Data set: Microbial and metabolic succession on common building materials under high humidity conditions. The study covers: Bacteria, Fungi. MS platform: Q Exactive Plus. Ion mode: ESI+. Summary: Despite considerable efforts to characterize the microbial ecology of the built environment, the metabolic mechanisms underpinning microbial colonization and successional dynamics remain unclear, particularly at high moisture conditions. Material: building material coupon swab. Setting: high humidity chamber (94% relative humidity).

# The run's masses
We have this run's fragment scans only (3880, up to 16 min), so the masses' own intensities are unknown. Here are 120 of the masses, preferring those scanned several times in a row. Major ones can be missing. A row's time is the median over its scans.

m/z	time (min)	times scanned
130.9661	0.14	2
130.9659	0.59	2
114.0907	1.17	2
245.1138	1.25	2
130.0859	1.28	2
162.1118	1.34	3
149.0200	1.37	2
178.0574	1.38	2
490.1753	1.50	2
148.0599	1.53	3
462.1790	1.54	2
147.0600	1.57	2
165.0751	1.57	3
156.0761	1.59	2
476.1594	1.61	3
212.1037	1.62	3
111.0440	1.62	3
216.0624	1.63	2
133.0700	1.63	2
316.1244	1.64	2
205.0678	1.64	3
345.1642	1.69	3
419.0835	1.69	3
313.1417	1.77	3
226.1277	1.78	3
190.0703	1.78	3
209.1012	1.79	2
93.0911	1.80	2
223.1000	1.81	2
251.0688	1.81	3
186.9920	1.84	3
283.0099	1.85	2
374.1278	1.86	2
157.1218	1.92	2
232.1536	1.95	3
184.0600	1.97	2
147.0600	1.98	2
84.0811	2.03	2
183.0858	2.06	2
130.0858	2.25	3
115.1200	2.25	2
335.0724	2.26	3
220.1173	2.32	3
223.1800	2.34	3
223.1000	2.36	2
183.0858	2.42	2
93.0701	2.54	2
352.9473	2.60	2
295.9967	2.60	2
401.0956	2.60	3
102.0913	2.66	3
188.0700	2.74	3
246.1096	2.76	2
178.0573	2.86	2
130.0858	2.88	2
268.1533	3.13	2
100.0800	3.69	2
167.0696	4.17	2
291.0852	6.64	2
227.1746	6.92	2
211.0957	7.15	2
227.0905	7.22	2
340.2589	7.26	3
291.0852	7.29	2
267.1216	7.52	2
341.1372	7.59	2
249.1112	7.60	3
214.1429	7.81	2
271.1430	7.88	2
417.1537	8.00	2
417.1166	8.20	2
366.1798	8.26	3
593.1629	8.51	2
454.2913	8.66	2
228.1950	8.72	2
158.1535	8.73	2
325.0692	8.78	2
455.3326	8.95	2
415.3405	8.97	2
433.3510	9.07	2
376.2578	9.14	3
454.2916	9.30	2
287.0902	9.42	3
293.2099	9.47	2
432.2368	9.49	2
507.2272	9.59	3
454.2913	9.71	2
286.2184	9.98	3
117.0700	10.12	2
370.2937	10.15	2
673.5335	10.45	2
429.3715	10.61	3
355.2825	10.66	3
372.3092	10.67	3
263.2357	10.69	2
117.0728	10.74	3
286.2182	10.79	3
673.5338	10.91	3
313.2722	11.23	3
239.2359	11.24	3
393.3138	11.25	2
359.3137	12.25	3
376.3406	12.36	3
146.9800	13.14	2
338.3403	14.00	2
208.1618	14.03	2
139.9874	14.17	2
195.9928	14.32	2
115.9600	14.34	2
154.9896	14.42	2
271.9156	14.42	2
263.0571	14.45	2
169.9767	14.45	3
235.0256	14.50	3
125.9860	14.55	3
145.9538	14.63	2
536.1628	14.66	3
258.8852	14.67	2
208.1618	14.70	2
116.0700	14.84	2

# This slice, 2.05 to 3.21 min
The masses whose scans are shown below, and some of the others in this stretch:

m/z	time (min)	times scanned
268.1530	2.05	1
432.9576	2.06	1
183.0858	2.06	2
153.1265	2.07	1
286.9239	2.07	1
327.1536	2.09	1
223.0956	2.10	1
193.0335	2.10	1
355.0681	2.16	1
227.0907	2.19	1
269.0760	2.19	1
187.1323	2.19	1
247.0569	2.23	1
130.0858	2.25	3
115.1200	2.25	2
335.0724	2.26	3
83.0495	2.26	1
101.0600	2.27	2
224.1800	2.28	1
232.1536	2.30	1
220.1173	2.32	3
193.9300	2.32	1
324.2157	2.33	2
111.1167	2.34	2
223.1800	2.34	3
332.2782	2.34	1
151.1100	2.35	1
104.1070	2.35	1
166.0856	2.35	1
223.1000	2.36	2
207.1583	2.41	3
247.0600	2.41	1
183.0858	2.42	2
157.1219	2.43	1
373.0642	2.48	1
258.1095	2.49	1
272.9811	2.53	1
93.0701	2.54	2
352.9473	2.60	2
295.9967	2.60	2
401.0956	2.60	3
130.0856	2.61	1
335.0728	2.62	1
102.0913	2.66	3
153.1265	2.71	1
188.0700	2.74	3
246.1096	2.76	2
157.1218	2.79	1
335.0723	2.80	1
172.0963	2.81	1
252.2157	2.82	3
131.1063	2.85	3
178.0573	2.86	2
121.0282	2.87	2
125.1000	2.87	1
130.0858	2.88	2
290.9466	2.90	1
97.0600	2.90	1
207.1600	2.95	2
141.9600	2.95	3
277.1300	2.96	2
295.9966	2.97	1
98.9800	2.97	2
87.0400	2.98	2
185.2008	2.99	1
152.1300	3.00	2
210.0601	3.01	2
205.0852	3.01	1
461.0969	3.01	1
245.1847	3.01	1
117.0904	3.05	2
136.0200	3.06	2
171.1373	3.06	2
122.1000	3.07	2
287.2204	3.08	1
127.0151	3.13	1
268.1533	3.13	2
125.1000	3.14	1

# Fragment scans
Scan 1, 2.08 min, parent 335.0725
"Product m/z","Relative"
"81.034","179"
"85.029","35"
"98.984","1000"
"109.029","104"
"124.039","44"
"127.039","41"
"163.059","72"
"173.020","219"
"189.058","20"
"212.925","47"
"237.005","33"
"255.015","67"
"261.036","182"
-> Likely formula C9H19O11P ([M+H]+, ion C9H20O11P+).
Annotated peaks: 261.036 C6H14O9P+; 173.020 C3H10O6P+; 163.059 C6H11O5+; 127.039 C6H7O3+; 109.029 C6H5O2+; 98.984 H4O4P+; 81.034 C5H5O+
Chance of each structure for C9H19O11P [M+H]+: 0.39 Glycerylphosphoinositol, O=P(O)(OCC(O)CO)OC1C(O)C(O)C(O)C(O)C1O; 0.04 O=P(O)(OCC(O)CO)OC1OC(CO)C(O)C(O)C1O; 0.03 O=P(O)(OC(CO)CO)OC1C(O)C(O)C(O)C(O)C1O (in silico); 0.54 not listed

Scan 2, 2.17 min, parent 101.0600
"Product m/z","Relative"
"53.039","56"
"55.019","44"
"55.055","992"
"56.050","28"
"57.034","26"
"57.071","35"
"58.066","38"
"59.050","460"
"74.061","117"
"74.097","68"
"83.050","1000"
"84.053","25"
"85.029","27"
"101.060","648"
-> Likely formula C5H8O2 ([M+H]+, ion C5H9O2+).
Annotated peaks: 101.060 C5H9O2+ (precursor); 83.050 C5H7O+; 59.050 C3H7O+; 55.055 C4H7+; 55.019 C3H3O+; 53.039 C4H5+
Chance of each structure for C5H8O2 [M+H]+: 0.35 Acetylacetone, CC(=O)CC(C)=O; 0.10 4-Oxopentanal, CC(=O)CCC=O; 0.09 Glutaraldehyde, O=CCCCC=O; 0.46 not listed

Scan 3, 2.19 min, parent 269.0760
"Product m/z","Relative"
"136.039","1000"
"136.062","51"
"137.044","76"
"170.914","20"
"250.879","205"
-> Ion formula probably C11H13N2O6+.
Annotated peaks: 136.039 C7H6NO2+

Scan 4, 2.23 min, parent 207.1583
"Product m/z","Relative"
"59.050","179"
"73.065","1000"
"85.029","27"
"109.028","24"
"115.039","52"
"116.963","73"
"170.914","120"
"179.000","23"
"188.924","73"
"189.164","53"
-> Likely formula C10H22O4 ([M+H]+, ion C10H23O4+). Likely class: Organooxygen compounds.
Annotated peaks: 73.065 C4H9O+; 59.050 C3H7O+
Chance of each structure for C10H22O4 [M+H]+: 0.24 COCC(C)OCC(C)OCC(C)O; 0.05 2-[2-(2-methoxypropoxy)propoxy]propan-1-ol, COC(C)COC(C)COC(C)CO; 0.71 not listed

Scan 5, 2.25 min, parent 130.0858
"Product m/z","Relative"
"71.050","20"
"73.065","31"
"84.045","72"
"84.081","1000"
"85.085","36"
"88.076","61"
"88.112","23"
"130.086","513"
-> Likely formula C6H11NO2 ([M+H]+, ion C6H12NO2+).
Annotated peaks: 130.086 C6H12NO2+ (precursor); 88.076 C4H10NO+; 84.081 C5H10N+; 84.045 C4H6NO+

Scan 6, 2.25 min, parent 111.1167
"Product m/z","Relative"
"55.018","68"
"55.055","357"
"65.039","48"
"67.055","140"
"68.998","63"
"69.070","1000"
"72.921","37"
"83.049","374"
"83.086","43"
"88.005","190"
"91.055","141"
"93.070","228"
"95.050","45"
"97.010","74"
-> Ion formula C8H15+; adduct and structure open.
Annotated peaks: 83.086 C6H11+; 69.070 C5H9+; 67.055 C5H7+; 55.055 C4H7+

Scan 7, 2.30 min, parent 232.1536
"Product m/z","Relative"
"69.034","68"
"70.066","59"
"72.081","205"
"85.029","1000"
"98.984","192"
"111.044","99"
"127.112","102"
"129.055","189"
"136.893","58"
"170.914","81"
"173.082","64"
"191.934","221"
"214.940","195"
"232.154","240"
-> Ion formula C11H22NO4+; adduct and structure open.
Annotated peaks: 232.154 C11H22NO4+ (precursor); 129.055 C6H9O3+; 127.112 C8H15O+; 111.044 C6H7O2+; 85.029 C4H5O2+; 72.081 C4H10N+; 70.066 C4H8N+; 69.034 C4H5O+

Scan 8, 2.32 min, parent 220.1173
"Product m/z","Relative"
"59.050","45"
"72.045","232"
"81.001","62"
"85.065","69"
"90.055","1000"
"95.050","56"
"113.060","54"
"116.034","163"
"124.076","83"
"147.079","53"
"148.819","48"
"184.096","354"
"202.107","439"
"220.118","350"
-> Putatively pantothenic acid (C9H17NO5, [M+H]+): CC(C)(CO)C(O)C(=O)NCCC(=O)O.
Annotated peaks: 220.118 C9H18NO5+ (precursor); 202.107 C9H16NO4+; 184.096 C9H14NO3+; 124.076 C7H10NO+; 116.034 C4H6NO3+ from *C(=O)NCCC(=O)O; 95.050 C6H7O+; 90.055 C3H8NO2+; 85.065 C5H9O+; 72.045 C3H6NO+

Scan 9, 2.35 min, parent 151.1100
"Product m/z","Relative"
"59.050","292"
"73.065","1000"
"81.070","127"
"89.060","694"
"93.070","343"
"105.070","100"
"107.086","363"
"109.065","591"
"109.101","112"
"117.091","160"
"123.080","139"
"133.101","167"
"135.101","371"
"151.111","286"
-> Ion formula C10H15O+; adduct and structure open.
Annotated peaks: 151.111 C10H15O+ (precursor); 133.101 C10H13+; 123.080 C8H11O+; 109.101 C8H13+; 109.065 C7H9O+; 107.086 C8H11+; 105.070 C8H9+; 93.070 C7H9+; 81.070 C6H9+; 73.065 C4H9O+; 59.050 C3H7O+

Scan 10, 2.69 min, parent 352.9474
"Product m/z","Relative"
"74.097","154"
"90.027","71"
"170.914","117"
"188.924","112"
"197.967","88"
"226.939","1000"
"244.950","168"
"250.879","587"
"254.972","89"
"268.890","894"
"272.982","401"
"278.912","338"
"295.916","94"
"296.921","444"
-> Reads as inorganic or metal-containing ion.

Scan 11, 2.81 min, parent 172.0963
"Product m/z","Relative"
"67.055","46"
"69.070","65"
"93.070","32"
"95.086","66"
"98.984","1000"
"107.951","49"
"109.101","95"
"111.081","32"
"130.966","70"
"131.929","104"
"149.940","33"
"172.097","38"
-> Likely formula C8H10O3 ([M+NH4]+, ion C8H14NO3+). Some main peaks are unassigned, so the spectrum may be mixed.

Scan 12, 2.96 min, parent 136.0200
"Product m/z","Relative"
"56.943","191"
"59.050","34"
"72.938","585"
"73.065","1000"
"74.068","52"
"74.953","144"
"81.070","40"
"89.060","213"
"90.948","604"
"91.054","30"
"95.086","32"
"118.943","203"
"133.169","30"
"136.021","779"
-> No formula scored well. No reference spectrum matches.

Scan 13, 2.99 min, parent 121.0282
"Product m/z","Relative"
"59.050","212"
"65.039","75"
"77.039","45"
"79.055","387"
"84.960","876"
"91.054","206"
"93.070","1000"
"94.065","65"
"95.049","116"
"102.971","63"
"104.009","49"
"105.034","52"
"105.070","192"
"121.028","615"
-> Ion formula probably C7H5O2+. This scan alone may not settle the call. Some main peaks are unassigned, so the spectrum may be mixed.

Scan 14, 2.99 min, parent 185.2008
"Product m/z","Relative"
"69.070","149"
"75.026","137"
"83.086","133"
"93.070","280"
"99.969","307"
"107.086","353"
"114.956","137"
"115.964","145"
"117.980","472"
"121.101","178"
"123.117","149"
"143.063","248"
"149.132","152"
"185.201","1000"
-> Fragments with one fitting formula: 83.086 C6H11+, 69.070 C5H9+. No formula scored well. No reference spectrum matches.

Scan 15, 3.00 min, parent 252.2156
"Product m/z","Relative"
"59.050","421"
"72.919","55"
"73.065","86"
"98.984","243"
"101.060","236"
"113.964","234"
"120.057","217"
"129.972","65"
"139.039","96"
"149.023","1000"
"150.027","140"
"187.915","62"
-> No formula scored well. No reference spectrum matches.

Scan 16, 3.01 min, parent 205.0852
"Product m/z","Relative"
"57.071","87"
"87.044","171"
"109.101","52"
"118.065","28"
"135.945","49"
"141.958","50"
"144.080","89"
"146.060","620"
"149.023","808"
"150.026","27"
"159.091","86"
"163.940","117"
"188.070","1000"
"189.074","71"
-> Ion formula probably C12H13O3+. This scan alone may not settle the call. Some main peaks are unassigned, so the spectrum may be mixed.

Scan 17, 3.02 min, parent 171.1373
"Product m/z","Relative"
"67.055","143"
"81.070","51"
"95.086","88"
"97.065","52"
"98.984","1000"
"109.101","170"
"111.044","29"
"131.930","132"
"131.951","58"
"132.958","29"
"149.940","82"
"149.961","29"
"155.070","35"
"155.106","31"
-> Likely formula C10H18O2 ([M+H]+, ion C10H19O2+). Some main peaks are unassigned, so the spectrum may be mixed.

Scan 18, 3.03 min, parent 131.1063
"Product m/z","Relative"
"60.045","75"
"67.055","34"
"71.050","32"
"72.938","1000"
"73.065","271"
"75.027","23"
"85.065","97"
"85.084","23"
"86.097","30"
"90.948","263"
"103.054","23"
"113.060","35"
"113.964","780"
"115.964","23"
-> Likely formula C7H14O2 ([M+H]+, ion C7H15O2+). Some main peaks are unassigned, so the spectrum may be mixed.

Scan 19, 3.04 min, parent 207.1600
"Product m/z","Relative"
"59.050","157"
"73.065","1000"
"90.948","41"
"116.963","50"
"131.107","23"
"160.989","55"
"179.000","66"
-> Fragments with one fitting formula: 73.065 C4H9O+, 59.050 C3H7O+. No formula scored well. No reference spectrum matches.

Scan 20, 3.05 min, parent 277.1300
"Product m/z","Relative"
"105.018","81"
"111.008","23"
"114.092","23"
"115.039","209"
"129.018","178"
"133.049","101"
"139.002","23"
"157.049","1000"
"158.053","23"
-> Fragments with one fitting formula: 115.039 C5H7O3+, 105.018 C3H5O4+. No formula scored well. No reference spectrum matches.

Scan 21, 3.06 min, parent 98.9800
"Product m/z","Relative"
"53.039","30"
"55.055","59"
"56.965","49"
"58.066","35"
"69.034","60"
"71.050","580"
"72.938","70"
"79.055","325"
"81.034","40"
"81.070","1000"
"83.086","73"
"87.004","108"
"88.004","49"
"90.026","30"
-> No formula scored well. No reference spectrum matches.

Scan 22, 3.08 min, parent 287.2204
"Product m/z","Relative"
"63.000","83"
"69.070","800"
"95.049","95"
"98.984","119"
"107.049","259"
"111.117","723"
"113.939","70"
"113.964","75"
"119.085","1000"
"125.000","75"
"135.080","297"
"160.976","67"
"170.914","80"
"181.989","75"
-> Likely 2,2,4-Trimethyl-1,3-pentadienol diisobutyrate, CC(C)C(=O)OCC(C)(C)C(OC(=O)C(C)C)C(C)C (C16H30O4, [M+H]+).
Annotated peaks: 135.080 C9H11O+; 119.085 C9H11+; 111.117 C8H15+; 107.049 C7H7O+; 95.049 C6H7O+; 69.070 C5H9+
Chance of each structure for C16H30O4 [M+H]+: 0.79 2,2,4-Trimethyl-1,3-pentadienol diisobutyrate, CC(C)C(=O)OCC(C)(C)C(OC(=O)C(C)C)C(C)C; 0.21 not listed

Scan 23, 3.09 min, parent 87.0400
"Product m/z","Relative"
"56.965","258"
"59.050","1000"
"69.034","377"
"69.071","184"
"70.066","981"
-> No formula scored well. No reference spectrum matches.

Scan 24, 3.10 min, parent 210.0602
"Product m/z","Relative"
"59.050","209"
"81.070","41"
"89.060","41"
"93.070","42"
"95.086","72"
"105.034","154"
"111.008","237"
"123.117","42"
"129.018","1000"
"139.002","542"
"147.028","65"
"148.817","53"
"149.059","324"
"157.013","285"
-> Likely Citric acid, O=C(O)CC(O)(CC(=O)O)C(=O)O (C6H8O7, [M+NH4]+). Likely class: Carboxylic acids and derivatives.
Annotated peaks: 157.013 C6H5O5+; 147.028 C5H7O5+; 129.018 C5H5O4+; 111.008 C5H3O3+; 89.060 C4H9O2+; 59.050 C3H7O+
Chance of each structure for C6H8O7 [M+NH4]+: 0.83 Citric acid, O=C(O)CC(O)(CC(=O)O)C(=O)O; 0.17 not listed

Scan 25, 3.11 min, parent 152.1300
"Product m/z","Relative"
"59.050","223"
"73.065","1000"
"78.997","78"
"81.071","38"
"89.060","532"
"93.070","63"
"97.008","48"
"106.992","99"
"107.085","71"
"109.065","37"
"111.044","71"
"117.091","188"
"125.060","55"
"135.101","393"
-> Fragments with one fitting formula: 107.085 C8H11+, 93.070 C7H9+. No formula scored well. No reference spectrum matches.

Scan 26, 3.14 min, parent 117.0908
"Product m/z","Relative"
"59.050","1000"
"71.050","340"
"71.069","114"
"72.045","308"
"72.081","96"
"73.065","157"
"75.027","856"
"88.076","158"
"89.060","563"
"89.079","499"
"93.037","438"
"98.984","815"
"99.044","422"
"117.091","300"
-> Ion formula C6H13O2+; adduct and structure open. Some main peaks are unassigned, so the spectrum may be mixed.

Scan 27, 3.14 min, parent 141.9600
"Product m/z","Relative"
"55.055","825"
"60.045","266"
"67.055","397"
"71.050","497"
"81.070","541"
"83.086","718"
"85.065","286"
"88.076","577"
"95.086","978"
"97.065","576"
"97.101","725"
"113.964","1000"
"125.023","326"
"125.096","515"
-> No formula scored well. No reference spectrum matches.

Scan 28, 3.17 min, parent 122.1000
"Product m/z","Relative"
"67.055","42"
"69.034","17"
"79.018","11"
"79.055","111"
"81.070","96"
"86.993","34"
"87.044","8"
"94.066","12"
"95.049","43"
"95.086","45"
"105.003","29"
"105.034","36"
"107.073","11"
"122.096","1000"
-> No formula scored well. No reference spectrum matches.

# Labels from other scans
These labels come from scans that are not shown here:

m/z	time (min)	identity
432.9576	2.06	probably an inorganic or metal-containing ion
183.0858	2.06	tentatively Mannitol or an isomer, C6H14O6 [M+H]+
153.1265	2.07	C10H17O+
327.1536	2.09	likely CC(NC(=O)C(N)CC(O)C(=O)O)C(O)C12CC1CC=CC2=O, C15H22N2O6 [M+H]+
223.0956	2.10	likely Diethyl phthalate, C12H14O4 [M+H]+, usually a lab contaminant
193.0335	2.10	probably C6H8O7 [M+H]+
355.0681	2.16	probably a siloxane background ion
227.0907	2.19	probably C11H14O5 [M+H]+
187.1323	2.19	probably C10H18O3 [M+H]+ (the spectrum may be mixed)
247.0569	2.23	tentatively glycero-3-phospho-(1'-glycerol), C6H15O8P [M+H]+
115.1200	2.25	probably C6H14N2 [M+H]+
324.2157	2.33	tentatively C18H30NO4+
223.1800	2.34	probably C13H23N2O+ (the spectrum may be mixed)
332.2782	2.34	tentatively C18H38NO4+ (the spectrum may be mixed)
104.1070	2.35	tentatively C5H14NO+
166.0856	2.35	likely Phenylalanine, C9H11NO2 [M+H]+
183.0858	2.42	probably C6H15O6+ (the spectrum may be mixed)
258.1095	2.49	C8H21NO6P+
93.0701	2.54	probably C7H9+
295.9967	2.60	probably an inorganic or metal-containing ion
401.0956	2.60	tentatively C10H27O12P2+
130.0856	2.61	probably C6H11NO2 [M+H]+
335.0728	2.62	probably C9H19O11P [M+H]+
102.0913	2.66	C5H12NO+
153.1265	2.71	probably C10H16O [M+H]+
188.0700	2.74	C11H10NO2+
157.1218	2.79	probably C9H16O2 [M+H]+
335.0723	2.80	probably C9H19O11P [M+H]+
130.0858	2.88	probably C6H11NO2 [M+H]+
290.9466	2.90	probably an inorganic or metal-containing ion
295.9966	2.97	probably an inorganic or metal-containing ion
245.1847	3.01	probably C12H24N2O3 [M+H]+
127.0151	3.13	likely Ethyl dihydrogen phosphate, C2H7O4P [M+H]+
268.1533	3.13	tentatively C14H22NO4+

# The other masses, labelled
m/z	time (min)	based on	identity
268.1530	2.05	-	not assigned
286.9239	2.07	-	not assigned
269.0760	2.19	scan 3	tentatively C11H13N2O6+
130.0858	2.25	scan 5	probably C6H11NO2 [M+H]+
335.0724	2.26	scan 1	probably C9H19O11P [M+H]+
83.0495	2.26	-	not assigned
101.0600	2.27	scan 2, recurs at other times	probably C5H8O2 [M+H]+ (perhaps background, or a peak's tail)
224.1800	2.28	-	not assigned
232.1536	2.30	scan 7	C11H22NO4+
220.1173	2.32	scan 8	putatively pantothenic acid, C9H17NO5 [M+H]+
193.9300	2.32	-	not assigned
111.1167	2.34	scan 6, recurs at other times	C8H15+ (perhaps background, or a peak's tail)
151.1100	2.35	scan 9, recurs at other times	C10H15O+ (perhaps background, or a peak's tail)
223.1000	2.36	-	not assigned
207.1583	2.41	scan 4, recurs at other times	probably C10H22O4 [M+H]+ (perhaps background, or a peak's tail)
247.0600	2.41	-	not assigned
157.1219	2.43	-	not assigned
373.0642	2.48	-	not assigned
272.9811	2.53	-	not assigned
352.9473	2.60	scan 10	probably an inorganic or metal-containing ion
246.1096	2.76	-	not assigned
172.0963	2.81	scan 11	probably C8H10O3 [M+NH4]+ (the spectrum may be mixed)
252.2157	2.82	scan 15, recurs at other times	not assigned (perhaps background, or a peak's tail)
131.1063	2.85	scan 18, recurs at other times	probably C7H14O2 [M+H]+ (the spectrum may be mixed) (perhaps background, or a peak's tail)
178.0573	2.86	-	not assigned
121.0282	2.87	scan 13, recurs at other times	tentatively C7H5O2+ (the spectrum may be mixed) (perhaps background, or a peak's tail)
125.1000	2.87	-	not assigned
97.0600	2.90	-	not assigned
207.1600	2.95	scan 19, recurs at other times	not assigned (perhaps background, or a peak's tail)
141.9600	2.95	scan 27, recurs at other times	not assigned (perhaps background, or a peak's tail)
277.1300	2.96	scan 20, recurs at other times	not assigned (perhaps background, or a peak's tail)
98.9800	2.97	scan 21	not assigned
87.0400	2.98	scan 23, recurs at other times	not assigned (perhaps background, or a peak's tail)
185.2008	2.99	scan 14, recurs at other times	not assigned (perhaps background, or a peak's tail)
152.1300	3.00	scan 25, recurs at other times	not assigned (perhaps background, or a peak's tail)
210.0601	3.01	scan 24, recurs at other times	likely Citric acid, C6H8O7 [M+NH4]+ (perhaps background, or a peak's tail)
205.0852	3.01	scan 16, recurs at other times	tentatively C12H13O3+ (the spectrum may be mixed) (perhaps background, or a peak's tail)
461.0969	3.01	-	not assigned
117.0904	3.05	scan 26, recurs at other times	probably C6H13O2+ (the spectrum may be mixed) (perhaps background, or a peak's tail)
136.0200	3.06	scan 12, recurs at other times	not assigned (perhaps background, or a peak's tail)
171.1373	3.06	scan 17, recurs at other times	probably C10H18O2 [M+H]+ (the spectrum may be mixed) (perhaps background, or a peak's tail)
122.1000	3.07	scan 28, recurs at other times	not assigned (perhaps background, or a peak's tail)
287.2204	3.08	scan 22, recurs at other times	likely 2,2,4-Trimethyl-1,3-pentadienol diisobutyrate, C16H30O4 [M+H]+, usually a lab contaminant (perhaps background, or a peak's tail)
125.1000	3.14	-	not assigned